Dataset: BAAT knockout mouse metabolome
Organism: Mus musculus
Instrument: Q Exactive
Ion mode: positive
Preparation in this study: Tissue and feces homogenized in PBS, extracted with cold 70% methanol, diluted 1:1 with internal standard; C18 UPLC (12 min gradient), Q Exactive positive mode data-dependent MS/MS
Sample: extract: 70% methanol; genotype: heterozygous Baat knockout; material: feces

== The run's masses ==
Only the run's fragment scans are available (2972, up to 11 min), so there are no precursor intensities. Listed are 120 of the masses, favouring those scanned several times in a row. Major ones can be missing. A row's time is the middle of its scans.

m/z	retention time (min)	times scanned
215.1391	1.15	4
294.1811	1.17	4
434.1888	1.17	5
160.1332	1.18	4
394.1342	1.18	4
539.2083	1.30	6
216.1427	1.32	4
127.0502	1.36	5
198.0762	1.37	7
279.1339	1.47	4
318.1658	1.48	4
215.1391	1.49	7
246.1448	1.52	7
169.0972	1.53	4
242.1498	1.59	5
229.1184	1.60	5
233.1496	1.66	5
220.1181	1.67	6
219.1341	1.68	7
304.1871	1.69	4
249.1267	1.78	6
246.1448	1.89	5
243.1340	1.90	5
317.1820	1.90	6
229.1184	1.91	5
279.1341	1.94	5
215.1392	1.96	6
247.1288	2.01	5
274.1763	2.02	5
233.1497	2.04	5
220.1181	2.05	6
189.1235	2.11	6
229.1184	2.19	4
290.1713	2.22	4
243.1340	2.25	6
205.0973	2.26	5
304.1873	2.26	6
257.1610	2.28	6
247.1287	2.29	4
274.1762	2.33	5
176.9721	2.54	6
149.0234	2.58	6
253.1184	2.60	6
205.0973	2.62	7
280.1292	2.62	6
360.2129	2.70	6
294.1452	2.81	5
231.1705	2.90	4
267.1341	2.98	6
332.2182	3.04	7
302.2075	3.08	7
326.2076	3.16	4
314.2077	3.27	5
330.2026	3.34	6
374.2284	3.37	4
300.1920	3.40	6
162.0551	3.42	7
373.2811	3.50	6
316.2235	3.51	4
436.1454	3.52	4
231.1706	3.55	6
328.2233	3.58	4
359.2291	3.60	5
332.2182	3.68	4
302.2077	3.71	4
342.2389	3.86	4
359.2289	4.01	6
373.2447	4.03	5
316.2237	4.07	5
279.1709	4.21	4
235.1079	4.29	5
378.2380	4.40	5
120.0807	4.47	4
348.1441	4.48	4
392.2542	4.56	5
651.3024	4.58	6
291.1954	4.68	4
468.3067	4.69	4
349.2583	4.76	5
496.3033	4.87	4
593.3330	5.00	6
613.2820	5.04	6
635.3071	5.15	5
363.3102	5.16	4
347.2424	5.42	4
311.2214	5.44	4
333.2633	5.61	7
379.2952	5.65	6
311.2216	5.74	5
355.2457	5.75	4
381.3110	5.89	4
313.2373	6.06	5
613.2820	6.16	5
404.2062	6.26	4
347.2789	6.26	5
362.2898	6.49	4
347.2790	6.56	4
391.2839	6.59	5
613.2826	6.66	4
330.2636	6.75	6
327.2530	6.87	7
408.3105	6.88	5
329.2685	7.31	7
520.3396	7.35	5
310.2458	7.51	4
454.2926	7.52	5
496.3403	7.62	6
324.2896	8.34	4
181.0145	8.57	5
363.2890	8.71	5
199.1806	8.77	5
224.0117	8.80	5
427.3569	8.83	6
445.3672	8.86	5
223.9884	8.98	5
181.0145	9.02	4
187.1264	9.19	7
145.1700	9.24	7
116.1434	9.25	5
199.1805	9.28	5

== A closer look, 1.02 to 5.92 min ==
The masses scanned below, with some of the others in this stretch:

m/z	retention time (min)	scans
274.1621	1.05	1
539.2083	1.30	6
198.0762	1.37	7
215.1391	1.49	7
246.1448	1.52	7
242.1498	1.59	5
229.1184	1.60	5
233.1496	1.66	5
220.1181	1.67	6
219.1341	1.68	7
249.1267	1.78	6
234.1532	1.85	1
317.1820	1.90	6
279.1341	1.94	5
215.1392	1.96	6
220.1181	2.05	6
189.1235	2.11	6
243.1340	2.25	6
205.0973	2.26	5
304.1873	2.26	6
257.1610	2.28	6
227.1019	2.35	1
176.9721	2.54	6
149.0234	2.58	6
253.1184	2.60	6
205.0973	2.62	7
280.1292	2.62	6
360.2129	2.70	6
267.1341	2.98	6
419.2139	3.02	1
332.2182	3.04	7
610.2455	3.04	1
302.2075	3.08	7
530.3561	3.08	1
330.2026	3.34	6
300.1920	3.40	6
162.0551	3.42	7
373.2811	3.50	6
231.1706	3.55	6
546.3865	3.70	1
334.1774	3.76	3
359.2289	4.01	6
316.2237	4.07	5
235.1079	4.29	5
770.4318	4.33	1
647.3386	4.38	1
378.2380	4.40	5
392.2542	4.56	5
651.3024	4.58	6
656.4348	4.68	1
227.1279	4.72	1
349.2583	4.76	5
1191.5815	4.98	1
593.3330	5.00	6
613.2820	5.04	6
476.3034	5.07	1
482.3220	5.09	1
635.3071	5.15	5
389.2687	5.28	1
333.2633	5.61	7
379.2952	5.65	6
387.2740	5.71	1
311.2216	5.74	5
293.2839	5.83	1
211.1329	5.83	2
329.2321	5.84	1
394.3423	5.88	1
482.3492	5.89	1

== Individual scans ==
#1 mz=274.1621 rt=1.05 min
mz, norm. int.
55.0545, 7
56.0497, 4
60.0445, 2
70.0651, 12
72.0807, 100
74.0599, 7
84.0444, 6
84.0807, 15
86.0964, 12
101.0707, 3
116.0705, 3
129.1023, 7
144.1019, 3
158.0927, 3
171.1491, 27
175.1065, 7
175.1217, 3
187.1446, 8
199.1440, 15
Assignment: Low-mass fragments fit 171.1491 C9H19N2O+, 86.0964 C5H12N+, 84.0807 C5H10N+, 72.0807 C4H10N+, 70.0651 C4H8N+. Formula candidates: C17H24NS+, score 0.24.

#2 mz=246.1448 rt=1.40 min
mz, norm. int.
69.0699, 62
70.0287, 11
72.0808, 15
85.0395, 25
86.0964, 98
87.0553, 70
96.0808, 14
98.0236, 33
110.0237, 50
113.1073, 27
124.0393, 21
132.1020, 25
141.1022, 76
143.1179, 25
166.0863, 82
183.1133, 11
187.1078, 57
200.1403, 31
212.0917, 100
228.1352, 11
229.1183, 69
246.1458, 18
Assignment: Precursor loses NH3 to 229.1183, H2O to 228.1352, CH2O2 to 200.1403. Ion C10H20N3O4+, likely [M+H]+ of C10H19N3O4; structure open. Class: Carboxylic acids and derivatives.
Structure candidates for C10H19N3O4 [M+H]+, most likely first: Asparaginyl-Isoleucine, CCC(C)C(NC(=O)C(N)CC(N)=O)C(=O)O 18%; Asn-Leu, CC(C)CC(NC(=O)C(N)CC(N)=O)C(=O)O 4%; none of these 78%

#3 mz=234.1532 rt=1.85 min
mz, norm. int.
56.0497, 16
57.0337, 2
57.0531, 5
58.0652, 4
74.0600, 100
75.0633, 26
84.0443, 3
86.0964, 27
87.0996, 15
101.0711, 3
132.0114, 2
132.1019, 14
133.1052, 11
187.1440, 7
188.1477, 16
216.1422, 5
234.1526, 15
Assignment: Precursor loses CH2O2 to 188.1477. Tentatively Ile-Thr, CCC(C)C(N)C(=O)NC(C(=O)O)C(C)O or a related isomer (C10H20N2O4, [M+H]+). Class: Carboxylic acids and derivatives. What was isolated is the M+1 isotope of that ion.

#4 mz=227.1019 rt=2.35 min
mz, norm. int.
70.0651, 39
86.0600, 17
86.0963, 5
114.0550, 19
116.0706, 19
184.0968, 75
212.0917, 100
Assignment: Precursor loses HNCO to 184.0968. Ion formula C10H15N2O4+; adduct and structure open. Class: Carboxylic acids and derivatives.

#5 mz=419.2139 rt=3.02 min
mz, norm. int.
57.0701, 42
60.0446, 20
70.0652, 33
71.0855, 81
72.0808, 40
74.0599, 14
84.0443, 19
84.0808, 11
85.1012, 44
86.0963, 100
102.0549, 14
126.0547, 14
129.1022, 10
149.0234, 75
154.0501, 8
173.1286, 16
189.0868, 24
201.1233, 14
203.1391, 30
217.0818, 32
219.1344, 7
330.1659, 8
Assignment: Ion C17H31N4O8+, likely [M+H]+ of C17H30N4O8; structure open.

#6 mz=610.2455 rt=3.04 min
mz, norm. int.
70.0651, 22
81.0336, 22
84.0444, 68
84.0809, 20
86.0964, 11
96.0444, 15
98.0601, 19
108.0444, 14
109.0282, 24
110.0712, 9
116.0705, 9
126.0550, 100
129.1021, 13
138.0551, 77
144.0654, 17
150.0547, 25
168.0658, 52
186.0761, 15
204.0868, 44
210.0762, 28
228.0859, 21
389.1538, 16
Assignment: Likely (DAG)(NAM)-A, CC(=O)NC1C(OC2C(CO)OC(O)C(NC(C)=O)C2OC(C)C(=O)NC(C)C(=O)O)OC(COC(C)=O)C(O)C1O or a close isomer (C24H39N3O15, [M+H]+). Class: Organooxygen compounds.
Structure candidates for C24H39N3O15 [M+H]+, most likely first: (DAG)(NAM)-A, CC(=O)NC1C(OC2C(CO)OC(O)C(NC(C)=O)C2OC(C)C(=O)NC(C)C(=O)O)OC(COC(C)=O)C(O)C1O 43%; CC(=O)NC1C(OC2C(COC(C)=O)OC(O)C(NC(C)=O)C2OC(C)C(=O)NC(C)C(=O)O)OC(CO)C(O)C1O (in silico) 3%; none of these 54%

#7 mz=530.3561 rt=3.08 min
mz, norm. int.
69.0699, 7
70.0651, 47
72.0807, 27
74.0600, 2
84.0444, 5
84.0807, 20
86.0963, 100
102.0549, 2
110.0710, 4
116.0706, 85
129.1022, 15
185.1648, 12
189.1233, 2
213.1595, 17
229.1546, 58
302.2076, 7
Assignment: Low-mass fragments fit 116.0706 C5H10NO2+, 86.0963 C5H12N+, 84.0807 C5H10N+, 72.0807 C4H10N+, 70.0651 C4H8N+. Commonly read as 86.0963 (leucine or isoleucine immonium), 84.0807 (lysine or pipecolate immonium), 70.0651 (proline immonium), though other structures fit. Formula candidates: C28H49N3NaO5+, score 0.10.

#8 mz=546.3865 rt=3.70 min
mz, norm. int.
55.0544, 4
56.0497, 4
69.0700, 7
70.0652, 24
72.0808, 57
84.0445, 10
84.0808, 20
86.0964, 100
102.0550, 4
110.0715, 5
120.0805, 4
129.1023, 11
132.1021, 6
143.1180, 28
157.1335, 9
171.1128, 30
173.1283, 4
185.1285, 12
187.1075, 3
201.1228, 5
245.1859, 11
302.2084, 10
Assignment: Low-mass fragments fit 171.1128 C8H15N2O2+, 143.1180 C7H15N2O+, 86.0964 C5H12N+, 72.0808 C4H10N+, 70.0652 C4H8N+. Commonly read as 86.0964 (leucine or isoleucine immonium), 70.0652 (proline immonium), though other structures fit.

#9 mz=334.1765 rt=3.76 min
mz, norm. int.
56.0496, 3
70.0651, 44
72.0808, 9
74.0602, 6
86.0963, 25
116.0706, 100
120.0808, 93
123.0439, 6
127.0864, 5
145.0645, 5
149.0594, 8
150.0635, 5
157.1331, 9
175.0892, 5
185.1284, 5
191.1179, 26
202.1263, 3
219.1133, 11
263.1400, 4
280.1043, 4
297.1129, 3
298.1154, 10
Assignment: Tentatively Ala-Phe-Pro, CC(N)C(=O)NC(Cc1ccccc1)C(=O)N1CCCC1C(=O)O or a related isomer (C17H23N3O4, [M+H]+).

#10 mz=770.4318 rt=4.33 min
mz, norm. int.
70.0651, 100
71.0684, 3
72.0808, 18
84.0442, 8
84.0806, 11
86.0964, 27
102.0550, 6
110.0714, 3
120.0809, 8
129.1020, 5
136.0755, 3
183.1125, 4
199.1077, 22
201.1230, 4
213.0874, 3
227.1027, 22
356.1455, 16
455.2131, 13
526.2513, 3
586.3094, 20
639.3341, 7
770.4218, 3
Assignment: Low-mass fragments fit 86.0964 C5H12N+, 84.0806 C5H10N+, 84.0442 C4H6NO+, 72.0808 C4H10N+, 70.0651 C4H8N+. Commonly read as 86.0964 (leucine or isoleucine immonium), 70.0651 (proline immonium), though other structures fit.

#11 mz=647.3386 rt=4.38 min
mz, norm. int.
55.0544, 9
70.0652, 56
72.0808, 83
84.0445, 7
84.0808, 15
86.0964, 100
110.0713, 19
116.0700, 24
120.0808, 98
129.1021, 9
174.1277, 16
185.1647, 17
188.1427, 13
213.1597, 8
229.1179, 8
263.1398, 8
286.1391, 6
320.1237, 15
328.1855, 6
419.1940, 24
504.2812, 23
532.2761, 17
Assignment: Low-mass fragments fit 120.0808 C8H10N+, 116.0700 C5H10NO2+, 86.0964 C5H12N+, 72.0808 C4H10N+, 70.0652 C4H8N+. Commonly read as 120.0808 (phenylalanine immonium), 86.0964 (leucine or isoleucine immonium), 70.0652 (proline immonium), though other structures fit.

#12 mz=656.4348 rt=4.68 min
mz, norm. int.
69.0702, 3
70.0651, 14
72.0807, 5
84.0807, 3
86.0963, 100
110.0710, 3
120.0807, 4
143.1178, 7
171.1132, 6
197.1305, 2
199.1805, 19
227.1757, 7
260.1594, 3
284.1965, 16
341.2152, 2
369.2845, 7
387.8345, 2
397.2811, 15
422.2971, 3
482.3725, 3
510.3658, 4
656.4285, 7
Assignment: Best ion formula, uncertain: C31H58N7O8+.

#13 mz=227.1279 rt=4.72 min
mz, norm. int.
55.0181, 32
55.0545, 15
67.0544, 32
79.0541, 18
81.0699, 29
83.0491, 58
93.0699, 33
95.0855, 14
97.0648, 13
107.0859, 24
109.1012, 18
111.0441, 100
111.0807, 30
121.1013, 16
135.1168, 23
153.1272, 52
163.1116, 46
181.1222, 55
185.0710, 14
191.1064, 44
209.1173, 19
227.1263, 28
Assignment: Precursor loses 2 H2O to 191.1064, CH2O2 to 181.1222, CH2O2 + H2O to 163.1116, C2H2O3 to 153.1272. Low-mass fragments fit 163.1116 C11H15O+, 153.1272 C10H17O+, 111.0441 C6H7O2+, 93.0699 C7H9+, 83.0491 C5H7O+.

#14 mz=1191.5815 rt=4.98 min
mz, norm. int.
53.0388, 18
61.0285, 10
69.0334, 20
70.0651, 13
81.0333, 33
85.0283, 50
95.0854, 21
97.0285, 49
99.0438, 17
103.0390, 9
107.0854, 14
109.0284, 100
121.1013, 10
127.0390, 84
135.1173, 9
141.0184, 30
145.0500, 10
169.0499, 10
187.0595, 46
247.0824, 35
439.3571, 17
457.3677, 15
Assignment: Low-mass fragments fit 127.0390 C6H7O3+, 109.0284 C6H5O2+, 97.0285 C5H5O2+, 85.0283 C4H5O2+, 81.0333 C5H5O+.

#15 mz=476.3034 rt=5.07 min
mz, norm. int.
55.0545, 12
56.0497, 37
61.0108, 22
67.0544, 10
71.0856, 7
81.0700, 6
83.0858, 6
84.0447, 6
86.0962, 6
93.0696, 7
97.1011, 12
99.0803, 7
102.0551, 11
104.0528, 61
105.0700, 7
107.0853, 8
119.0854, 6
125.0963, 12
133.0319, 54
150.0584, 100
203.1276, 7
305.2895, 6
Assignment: Low-mass fragments fit 125.0963 C8H13O+, 102.0551 C4H8NO2+, 97.1011 C7H13+, 56.0497 C3H6N+, 55.0545 C4H7+. Formula candidates: C24H46NO6S+, score 0.82.

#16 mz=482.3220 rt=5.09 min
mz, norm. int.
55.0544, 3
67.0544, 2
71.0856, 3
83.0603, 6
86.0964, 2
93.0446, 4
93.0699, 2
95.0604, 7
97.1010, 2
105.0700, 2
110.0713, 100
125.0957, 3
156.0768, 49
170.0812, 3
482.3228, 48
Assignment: Low-mass fragments fit 156.0768 C6H10N3O2+, 110.0713 C5H8N3+, 95.0604 C5H7N2+, 83.0603 C4H7N2+. Commonly read as 110.0713 (histidine immonium), though other structures fit. Formula candidates: C25H44N3O6+, score 0.59. Top candidate: [M+H]+ of C25H43N3O6.

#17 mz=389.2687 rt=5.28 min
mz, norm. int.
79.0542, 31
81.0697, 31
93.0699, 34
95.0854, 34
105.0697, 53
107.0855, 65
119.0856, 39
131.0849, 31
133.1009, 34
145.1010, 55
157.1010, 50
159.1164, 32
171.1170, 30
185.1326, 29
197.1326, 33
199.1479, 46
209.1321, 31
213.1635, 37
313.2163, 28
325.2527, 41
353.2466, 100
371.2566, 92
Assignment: Precursor loses 2 H2O to 353.2466, CH2O2 + H2O to 325.2527. Ion C24H37O4+, likely [M+H-2H2O]+ of C24H40O6; structure open. Class: Steroids and steroid derivatives.
Structure candidates, most likely first: 3beta,7alpha,12alpha-Trihydroxychol-5-en-24-oic Acid, CC(CCC(=O)O)C1CCC2C3C(O)C=C4CC(O)CCC4(C)C3CC(O)C12C as [M+H-H2O]+ 11%; CC(CCC(=O)O)C1CCC2C3C(O)C(O)C4CC(O)CCC4(C)C3CC(O)C12C as [M+H-2H2O]+ 5%; CC(CCC(=O)O)C1CCC2C3C(=O)C(O)C4CC(O)CCC4(C)C3CCC12C as [M+H-H2O]+ 4%; none of these 80%

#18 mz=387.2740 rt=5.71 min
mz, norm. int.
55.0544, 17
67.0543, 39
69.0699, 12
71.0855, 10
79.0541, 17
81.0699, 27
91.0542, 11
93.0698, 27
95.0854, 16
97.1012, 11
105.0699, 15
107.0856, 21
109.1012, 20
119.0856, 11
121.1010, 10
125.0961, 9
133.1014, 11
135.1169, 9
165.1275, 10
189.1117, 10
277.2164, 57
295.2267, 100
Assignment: Ion C21H39O6+, likely [M+H]+ of C21H38O6; structure open.

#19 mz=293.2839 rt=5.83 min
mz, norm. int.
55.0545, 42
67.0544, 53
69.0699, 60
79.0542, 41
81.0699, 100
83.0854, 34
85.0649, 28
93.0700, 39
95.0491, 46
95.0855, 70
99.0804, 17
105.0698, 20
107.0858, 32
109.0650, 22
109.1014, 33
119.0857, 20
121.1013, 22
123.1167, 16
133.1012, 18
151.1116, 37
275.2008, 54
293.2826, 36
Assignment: Best ion formula, uncertain: C20H37O+.

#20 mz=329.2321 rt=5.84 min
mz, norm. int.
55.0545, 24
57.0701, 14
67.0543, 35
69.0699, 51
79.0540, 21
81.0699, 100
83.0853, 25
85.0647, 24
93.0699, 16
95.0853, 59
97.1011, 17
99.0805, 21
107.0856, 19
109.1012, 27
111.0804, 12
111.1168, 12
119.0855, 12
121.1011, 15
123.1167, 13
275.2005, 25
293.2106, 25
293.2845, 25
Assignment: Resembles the [M+H]+ spectrum of FA 18:2;O (m/z 297.2424); the precursor differs by +O2. (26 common, 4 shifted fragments) That gives C18H32O5 ([M+H]+). The scaffold is a hypothesis.

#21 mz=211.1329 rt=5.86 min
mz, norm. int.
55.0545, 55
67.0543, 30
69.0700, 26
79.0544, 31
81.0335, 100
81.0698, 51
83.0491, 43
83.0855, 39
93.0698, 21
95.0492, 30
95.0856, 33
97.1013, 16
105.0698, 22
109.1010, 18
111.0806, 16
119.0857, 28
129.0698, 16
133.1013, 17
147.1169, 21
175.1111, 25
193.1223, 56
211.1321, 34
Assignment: Ion formula C12H19O3+; adduct and structure open.

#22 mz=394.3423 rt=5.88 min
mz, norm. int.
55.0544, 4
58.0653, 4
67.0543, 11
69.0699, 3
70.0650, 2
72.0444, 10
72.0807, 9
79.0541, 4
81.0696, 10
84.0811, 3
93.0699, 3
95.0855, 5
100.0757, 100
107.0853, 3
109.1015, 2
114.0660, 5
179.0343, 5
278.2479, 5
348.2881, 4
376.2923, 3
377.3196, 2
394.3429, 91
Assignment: Level 4: C23H43N3O2 | [M+H]+.

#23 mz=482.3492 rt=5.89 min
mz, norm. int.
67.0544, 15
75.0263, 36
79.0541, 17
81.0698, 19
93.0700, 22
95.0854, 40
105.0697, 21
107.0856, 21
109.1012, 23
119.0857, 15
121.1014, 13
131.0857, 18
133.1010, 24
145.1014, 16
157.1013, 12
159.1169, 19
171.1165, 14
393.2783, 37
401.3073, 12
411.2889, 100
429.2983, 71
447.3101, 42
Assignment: Ion formula C27H48NO6+; adduct and structure open. Class: Steroids and steroid derivatives.

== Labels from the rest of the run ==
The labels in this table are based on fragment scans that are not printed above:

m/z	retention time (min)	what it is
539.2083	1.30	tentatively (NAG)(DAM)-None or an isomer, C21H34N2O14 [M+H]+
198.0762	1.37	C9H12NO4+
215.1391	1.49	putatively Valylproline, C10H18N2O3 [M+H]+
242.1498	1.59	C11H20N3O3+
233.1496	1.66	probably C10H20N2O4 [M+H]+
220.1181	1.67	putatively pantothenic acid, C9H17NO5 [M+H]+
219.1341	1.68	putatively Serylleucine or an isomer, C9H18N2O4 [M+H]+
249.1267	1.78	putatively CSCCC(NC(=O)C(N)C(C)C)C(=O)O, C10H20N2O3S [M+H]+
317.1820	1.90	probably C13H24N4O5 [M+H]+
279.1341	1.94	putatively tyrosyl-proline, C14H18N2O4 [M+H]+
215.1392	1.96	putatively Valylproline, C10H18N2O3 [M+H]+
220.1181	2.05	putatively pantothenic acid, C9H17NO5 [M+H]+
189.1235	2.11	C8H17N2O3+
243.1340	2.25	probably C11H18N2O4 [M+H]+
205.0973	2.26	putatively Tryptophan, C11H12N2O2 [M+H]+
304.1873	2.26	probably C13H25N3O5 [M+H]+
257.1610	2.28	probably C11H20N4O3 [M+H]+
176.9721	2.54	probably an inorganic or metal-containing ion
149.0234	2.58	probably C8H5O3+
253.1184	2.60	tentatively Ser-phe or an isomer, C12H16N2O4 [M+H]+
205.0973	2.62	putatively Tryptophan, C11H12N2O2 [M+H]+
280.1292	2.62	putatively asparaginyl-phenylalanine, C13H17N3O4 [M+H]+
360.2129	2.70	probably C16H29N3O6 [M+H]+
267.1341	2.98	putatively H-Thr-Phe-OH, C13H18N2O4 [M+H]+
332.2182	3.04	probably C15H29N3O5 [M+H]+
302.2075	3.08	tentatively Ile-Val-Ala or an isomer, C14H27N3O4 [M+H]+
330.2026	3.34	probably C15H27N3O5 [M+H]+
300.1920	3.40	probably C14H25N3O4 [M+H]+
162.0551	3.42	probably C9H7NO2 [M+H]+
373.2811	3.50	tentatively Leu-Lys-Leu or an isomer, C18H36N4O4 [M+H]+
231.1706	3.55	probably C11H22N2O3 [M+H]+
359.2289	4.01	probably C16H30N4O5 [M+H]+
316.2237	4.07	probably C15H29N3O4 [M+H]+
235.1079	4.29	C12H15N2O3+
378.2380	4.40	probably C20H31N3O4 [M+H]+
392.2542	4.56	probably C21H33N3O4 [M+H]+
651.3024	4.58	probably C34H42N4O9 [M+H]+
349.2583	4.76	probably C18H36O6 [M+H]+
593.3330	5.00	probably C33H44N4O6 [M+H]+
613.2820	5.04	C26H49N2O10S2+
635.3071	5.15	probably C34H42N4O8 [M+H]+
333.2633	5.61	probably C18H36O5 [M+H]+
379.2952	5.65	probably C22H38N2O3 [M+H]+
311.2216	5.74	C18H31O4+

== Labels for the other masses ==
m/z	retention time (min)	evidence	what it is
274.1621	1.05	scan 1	no label
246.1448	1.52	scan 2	probably C10H19N3O4 [M+H]+
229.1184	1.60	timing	probably [M+H-NH3]+ of the molecule that gives 246.1448 (C10H19N3O4)
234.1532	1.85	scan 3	perhaps an isotope peak of C10H21N2O4+
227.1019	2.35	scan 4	C10H15N2O4+
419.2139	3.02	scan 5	probably C17H30N4O8 [M+H]+
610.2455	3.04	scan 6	likely (DAG)(NAM)-A or an isomer, C24H39N3O15 [M+H]+
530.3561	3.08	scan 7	no label
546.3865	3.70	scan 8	no label
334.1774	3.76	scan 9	tentatively Ala-Phe-Pro or an isomer, C17H23N3O4 [M+H]+
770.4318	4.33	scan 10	no label
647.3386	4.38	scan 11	no label
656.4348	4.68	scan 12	tentatively C31H58N7O8+
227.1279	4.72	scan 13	no label
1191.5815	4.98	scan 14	no label
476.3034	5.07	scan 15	no label
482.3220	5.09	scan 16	no label
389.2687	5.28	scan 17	probably C24H40O6 [M+H-2H2O]+
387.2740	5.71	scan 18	probably C21H38O6 [M+H]+
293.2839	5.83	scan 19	tentatively C20H37O+
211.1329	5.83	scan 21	C12H19O3+
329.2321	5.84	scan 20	probably C18H32O5 [M+H]+
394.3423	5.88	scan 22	probably C23H43N3O2 [M+H]+
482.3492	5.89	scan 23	C27H48NO6+

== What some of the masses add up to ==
- At 1.52 min, 2 masses probably come from one molecule, C10H19N3O4: 246.1448 [M+H]+ and 229.1184 [M+H-NH3]+.